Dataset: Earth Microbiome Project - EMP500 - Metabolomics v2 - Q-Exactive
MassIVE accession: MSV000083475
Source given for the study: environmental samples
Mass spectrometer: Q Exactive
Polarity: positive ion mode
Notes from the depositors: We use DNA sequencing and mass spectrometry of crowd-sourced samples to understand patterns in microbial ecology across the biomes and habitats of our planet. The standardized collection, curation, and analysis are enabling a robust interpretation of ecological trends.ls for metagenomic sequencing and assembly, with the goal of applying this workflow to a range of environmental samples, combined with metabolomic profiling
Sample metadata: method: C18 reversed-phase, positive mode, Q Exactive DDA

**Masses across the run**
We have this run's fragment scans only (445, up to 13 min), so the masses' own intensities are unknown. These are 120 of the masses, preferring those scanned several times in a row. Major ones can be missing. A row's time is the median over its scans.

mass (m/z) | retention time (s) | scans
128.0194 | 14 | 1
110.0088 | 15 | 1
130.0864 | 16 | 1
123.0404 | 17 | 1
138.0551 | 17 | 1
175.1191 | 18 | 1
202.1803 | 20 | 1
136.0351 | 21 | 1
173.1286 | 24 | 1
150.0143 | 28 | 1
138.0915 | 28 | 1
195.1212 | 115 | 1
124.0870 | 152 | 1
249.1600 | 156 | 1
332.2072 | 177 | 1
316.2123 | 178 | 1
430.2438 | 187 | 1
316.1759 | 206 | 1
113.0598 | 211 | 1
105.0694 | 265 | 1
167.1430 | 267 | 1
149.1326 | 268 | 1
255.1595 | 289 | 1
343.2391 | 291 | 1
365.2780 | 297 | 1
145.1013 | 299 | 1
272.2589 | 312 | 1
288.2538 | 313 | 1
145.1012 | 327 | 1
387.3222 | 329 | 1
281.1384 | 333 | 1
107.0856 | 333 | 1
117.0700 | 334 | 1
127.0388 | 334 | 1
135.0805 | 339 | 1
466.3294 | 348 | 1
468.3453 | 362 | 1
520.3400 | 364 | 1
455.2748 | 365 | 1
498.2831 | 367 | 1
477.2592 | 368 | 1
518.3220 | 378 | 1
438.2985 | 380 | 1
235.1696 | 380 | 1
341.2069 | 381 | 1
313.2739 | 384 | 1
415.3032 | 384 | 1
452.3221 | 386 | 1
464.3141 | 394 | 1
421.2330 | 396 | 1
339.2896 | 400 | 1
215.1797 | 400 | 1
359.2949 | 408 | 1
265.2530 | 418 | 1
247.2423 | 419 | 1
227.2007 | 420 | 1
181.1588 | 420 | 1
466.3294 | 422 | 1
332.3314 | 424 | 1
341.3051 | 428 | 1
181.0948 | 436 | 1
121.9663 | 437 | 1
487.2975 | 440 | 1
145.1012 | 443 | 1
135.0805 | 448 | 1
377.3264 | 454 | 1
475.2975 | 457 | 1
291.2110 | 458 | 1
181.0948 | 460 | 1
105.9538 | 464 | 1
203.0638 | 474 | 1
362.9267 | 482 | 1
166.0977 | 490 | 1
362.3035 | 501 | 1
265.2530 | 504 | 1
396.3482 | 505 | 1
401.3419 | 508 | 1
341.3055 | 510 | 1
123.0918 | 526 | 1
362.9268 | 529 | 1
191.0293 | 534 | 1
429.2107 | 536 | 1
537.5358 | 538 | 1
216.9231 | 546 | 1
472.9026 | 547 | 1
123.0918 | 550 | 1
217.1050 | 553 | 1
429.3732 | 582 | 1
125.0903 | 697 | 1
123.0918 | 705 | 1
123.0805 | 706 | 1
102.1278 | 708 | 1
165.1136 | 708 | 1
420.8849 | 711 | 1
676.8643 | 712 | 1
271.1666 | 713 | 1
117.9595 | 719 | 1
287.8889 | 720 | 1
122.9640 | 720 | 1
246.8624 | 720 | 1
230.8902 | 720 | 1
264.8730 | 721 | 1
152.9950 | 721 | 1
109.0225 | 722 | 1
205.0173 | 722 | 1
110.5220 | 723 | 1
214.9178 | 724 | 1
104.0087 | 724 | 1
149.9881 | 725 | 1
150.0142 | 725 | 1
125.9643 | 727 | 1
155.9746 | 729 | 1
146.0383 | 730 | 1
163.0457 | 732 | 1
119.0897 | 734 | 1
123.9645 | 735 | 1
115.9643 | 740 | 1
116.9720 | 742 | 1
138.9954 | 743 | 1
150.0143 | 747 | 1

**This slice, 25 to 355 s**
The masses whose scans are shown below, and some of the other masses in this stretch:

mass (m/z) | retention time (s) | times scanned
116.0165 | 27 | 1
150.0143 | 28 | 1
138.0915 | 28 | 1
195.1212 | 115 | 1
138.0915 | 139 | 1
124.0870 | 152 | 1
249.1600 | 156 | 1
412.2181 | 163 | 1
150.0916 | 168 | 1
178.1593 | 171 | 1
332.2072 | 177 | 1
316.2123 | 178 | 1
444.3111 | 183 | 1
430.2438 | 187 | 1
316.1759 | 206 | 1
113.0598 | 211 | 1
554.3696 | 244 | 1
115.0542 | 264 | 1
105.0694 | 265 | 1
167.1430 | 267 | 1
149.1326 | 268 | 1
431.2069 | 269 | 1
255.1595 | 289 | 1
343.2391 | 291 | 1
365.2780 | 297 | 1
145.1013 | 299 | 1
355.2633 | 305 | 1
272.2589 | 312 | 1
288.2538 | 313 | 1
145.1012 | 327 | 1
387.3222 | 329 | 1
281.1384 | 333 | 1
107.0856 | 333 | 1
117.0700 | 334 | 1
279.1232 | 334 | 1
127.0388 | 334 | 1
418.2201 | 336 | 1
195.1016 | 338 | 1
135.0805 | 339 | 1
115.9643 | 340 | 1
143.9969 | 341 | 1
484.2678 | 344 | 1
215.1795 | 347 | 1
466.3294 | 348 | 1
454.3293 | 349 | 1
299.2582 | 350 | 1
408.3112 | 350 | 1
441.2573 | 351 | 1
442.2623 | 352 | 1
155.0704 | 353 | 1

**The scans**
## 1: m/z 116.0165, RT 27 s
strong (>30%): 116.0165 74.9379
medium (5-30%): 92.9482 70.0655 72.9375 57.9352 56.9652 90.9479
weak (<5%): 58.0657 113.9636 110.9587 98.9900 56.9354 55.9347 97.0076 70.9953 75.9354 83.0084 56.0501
Reads as inorganic or metal-containing ion.

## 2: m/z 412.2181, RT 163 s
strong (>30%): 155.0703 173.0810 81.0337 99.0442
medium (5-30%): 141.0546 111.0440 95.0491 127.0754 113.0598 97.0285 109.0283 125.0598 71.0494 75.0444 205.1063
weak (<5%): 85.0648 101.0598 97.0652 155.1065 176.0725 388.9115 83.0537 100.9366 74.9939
Ion C17H34NO10+, likely [M+NH4]+ of C17H30O10; structure open.
Peaks: 205.1063: C9H17O5+; 173.0810: C8H13O4+; 155.0703: C8H11O3+; 141.0546: C7H9O3+; 127.0754: C7H11O2+; 125.0598: C7H9O2+; 113.0598: C6H9O2+; 111.0440: C6H7O2+; 109.0283: C6H5O2+; 101.0598: C5H9O2+; 99.0442: C5H7O2+; 97.0652: C6H9O+; 97.0285: C5H5O2+; 95.0491: C6H7O+; 85.0648: C5H9O+; 81.0337: C5H5O+; 75.0444: C3H7O2+; 71.0494: C4H7O+

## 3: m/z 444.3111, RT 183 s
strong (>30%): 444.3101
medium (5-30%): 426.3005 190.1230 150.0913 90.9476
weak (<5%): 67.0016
Tentative composition C27H42NO4+.
Chance of each structure for C27H41NO4 [M+H]+: C=C1C2(O)CC3C(CC(=O)C4CC(O)CCC43C)C2CCC12OC1CC(C)CNC1C2C: 0.15; C=C1C2CC3C(CC(=O)C4CC(O)CCC43C)C2(O)CCC12OC1CC(C)CNC1C2C: 0.04; other: 0.81
Peaks: 444.3101: C27H42NO4+ (precursor); 426.3005: C27H40NO3+ (H2O lost); 190.1230: C12H16NO+; 150.0913: C9H12NO+

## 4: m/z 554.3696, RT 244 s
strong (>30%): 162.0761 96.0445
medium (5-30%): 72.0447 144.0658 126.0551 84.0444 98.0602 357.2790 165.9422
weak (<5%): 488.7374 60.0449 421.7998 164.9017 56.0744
Ion C30H52NO8+, likely [M+H]+ of C30H51NO8; structure open. Likely class: Steroids and steroid derivatives.
Peaks: 357.2790: C24H37O2+ (C6H15NO6 lost); 162.0761: C6H12NO4+; 144.0658: C6H10NO3+; 126.0551: C6H8NO2+; 98.0602: C5H8NO+; 96.0445: C5H6NO+; 84.0444: C4H6NO+; 72.0447: C3H6NO+; 60.0449: C2H6NO+

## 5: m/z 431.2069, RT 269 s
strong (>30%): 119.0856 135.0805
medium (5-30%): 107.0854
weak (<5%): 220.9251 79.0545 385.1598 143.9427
The ion is C24H31O7+.
Peaks: 135.0805: C9H11O+; 119.0856: C9H11+; 107.0854: C8H11+

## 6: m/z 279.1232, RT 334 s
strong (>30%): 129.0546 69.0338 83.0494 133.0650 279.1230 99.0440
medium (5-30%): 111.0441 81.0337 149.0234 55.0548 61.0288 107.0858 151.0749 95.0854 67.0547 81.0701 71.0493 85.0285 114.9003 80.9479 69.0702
The ion is C15H19O5+.
Peaks: 279.1230: C15H19O5+ (precursor); 151.0749: C9H11O2+ (C6H8O3 lost); 149.0234: C8H5O3+ (C7H14O2 lost); 133.0650: C9H9O+ (C6H10O4 lost); 129.0546: C6H9O3+ (C9H10O2 lost); 111.0441: C6H7O2+ (C9H12O3 lost); 107.0858: C8H11+ (C7H8O5 lost); 99.0440: C5H7O2+ (C10H12O3 lost); 95.0854: C7H11+ (C8H8O5 lost); 85.0285: C4H5O2+ (C11H14O3 lost); 83.0494: C5H7O+ (C10H12O4 lost); 81.0701: C6H9+ (C9H10O5 lost); 81.0337: C5H5O+ (C10H14O4 lost); 71.0493: C4H7O+; 69.0702: C5H9+; 69.0338: C4H5O+; 67.0547: C5H7+; 61.0288: C2H5O2+; 55.0548: C4H7+

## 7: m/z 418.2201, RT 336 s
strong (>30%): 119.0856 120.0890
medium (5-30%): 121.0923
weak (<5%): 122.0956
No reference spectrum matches. No formula scored well. Low-mass fragments fit 119.0856 C9H11+.

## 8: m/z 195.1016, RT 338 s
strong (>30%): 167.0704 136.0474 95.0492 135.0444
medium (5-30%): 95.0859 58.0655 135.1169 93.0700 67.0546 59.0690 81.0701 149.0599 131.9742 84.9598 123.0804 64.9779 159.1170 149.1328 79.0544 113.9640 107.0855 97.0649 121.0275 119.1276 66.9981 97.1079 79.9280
Ion C11H15O3+, likely [M+H]+ of C11H14O3; structure open.
Peaks: 167.0704: C9H11O3+ (C2H4 lost); 149.0599: C9H9O2+ (C2H6O lost); 135.0444: C8H7O2+ (C3H8O lost); 123.0804: C8H11O+ (C3H4O2 lost); 121.0275: C7H5O2+ (C4H10O lost); 107.0855: C8H11+ (C3H4O3 lost); 97.0649: C6H9O+ (C5H6O2 lost); 95.0859: C7H11+ (C4H4O3 lost); 95.0492: C6H7O+ (C5H8O2 lost); 93.0700: C7H9+ (C4H6O3 lost); 81.0701: C6H9+ (C5H6O3 lost); 79.0544: C6H7+ (C5H8O3 lost); 67.0546: C5H7+ (C6H8O3 lost)

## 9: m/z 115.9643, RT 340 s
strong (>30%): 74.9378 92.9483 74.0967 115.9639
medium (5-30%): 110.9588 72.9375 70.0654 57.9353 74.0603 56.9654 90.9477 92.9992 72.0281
Reads as inorganic or metal-containing ion.

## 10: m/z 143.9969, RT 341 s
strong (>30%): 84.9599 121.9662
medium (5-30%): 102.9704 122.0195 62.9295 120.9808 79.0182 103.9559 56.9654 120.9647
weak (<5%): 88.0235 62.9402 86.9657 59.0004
Reads as inorganic or metal-containing ion.

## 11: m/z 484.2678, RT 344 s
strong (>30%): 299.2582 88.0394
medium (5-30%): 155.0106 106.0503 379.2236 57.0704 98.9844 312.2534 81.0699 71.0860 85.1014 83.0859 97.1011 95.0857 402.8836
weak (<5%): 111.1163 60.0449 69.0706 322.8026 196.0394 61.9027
A weak lead: LPS 15:0, C21H42NO9P, [M+H]+.
Peaks: 379.2236: C18H36O6P+ (C3H7NO3 lost); 312.2534: C18H34NO3+ (C3H9O6P lost); 299.2582: C18H35O3+ (C3H8NO6P lost); 155.0106: C3H8O5P+; 111.1163: C8H15+; 106.0503: C3H8NO3+; 98.9844: H4O4P+; 97.1011: C7H13+; 95.0857: C7H11+; 88.0394: C3H6NO2+; 85.1014: C6H13+; 83.0859: C6H11+; 81.0699: C6H9+; 71.0860: C5H11+; 69.0706: C5H9+; 60.0449: C2H6NO+; 57.0704: C4H9+

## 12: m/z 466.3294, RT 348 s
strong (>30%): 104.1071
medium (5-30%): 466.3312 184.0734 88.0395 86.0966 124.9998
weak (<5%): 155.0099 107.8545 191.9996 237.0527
A weak lead: LPC O-15:1, C23H48NO6P, [M+H]+.
Peaks: 466.3312: C23H49NO6P+ (precursor); 184.0734: C5H15NO4P+; 155.0099: C3H8O5P+; 124.9998: C2H6O4P+; 104.1071: C5H14NO+; 88.0395: C3H6NO2+; 86.0966: C5H12N+

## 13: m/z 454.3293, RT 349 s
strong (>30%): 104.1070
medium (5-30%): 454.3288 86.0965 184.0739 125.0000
Probably LPC O-14:0, C22H48NO6P, as [M+H]+.
Peaks: 454.3288: C22H49NO6P+ (precursor); 184.0739: C5H15NO4P+; 125.0000: C2H6O4P+; 104.1070: C5H14NO+; 86.0965: C5H12N+

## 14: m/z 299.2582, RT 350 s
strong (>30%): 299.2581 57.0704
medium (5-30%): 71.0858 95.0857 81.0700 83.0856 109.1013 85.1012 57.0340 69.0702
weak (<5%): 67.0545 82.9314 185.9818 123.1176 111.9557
Probably MG 15:0, C18H36O4, as [M+H-H2O]+.
Peaks: 299.2581: C18H35O3+ (precursor); 123.1176: C9H15+ (C9H20O3 lost); 109.1013: C8H13+ (C10H22O3 lost); 95.0857: C7H11+; 85.1012: C6H13+; 83.0856: C6H11+; 81.0700: C6H9+; 71.0858: C5H11+; 69.0702: C5H9+; 67.0545: C5H7+; 57.0704: C4H9+; 57.0340: C3H5O+

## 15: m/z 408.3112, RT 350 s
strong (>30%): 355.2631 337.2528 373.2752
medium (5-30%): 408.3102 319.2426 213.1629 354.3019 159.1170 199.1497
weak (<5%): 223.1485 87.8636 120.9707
Ion C24H42NO4+, likely [M+NH4]+ of C24H38O4; structure open.
Chance of each structure for C24H38O4 [M+NH4]+: 12alpha-hydroxy-3-oxo-5beta-cholan-24-oate, CC(CCC(=O)O)C1CCC2C3CCC4CC(=O)CCC4(C)C3CC(O)C12C: 0.28; 7alpha-hydroxy-3-oxo-5beta-cholan-24-oate, CC(CCC(=O)O)C1CCC2C3C(O)CC4CC(=O)CCC4(C)C3CCC12C: 0.21; CC(CCC(=O)O)C1CCC2C3CC(=O)C4CC(O)CCC4(C)C3CCC12C: 0.03; other: 0.48
Peaks: 408.3102: C24H42NO4+ (precursor); 355.2631: C24H35O2+ (2 H2O + NH3 lost); 337.2528: C24H33O+; 319.2426: C24H31+; 223.1485: C17H19+; 213.1629: C16H21+; 159.1170: C12H15+

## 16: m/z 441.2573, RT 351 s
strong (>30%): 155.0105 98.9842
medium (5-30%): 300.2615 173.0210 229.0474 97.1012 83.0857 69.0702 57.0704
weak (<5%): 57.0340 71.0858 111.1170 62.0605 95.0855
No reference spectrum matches. No formula scored well. Low-mass fragments fit 97.1012 C7H13+, 83.0857 C6H11+, 69.0702 C5H9+.

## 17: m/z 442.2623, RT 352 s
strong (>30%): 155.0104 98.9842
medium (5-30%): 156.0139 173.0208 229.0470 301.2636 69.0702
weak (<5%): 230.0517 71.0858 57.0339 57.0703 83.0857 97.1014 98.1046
Tentative composition C23H40NO5S+. This ion alone may not settle the call. Some main peaks are unassigned, so the spectrum may be mixed.

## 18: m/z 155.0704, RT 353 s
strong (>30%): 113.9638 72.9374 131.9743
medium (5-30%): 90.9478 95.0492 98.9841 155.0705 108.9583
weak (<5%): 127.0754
The ion is C8H11O3+. Some main peaks are unassigned, so the spectrum may be mixed.

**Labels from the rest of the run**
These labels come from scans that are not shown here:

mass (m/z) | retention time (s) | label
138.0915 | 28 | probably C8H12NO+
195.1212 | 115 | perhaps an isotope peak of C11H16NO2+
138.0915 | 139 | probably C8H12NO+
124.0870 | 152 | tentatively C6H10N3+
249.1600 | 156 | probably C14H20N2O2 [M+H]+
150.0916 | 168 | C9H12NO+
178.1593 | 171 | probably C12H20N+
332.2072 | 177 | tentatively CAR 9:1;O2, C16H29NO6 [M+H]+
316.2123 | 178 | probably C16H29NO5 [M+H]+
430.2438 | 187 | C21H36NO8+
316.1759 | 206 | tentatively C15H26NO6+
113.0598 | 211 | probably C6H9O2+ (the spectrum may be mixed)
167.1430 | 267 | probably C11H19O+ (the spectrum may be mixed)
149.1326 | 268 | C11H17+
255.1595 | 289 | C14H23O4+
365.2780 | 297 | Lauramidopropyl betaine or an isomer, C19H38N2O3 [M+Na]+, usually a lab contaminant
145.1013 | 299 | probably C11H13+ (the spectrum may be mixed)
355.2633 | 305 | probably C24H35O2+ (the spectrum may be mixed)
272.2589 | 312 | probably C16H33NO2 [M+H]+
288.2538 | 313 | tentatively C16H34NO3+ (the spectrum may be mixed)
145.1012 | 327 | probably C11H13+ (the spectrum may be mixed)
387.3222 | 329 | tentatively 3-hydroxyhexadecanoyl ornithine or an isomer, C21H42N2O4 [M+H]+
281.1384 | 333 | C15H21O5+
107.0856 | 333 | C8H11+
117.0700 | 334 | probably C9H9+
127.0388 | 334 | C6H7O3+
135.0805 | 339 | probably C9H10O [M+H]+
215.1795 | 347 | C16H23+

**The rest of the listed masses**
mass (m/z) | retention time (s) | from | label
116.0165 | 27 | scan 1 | probably an inorganic or metal-containing ion
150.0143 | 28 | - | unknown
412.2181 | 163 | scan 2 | probably C17H30O10 [M+NH4]+
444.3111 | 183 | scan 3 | tentatively C27H42NO4+
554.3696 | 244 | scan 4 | probably C30H51NO8 [M+H]+
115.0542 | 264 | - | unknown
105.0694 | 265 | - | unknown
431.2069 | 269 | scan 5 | C24H31O7+
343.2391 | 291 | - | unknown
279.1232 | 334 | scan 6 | C15H19O5+
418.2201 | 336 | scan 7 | unknown
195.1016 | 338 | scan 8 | probably C11H14O3 [M+H]+
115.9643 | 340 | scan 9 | probably an inorganic or metal-containing ion
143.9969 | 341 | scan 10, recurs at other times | probably an inorganic or metal-containing ion (perhaps background, or a peak's tail)
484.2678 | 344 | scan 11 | tentatively LPS 15:0, C21H42NO9P [M+H]+
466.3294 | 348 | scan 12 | tentatively LPC O-15:1, C23H48NO6P [M+H]+
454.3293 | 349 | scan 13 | likely LPC O-14:0, C22H48NO6P [M+H]+
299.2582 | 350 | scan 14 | likely MG 15:0, C18H36O4 [M+H-H2O]+
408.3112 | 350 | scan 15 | probably C24H38O4 [M+NH4]+
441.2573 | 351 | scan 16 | unknown
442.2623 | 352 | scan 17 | tentatively C23H40NO5S+ (the spectrum may be mixed)
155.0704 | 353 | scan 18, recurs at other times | probably C8H11O3+ (the spectrum may be mixed) (perhaps background, or a peak's tail)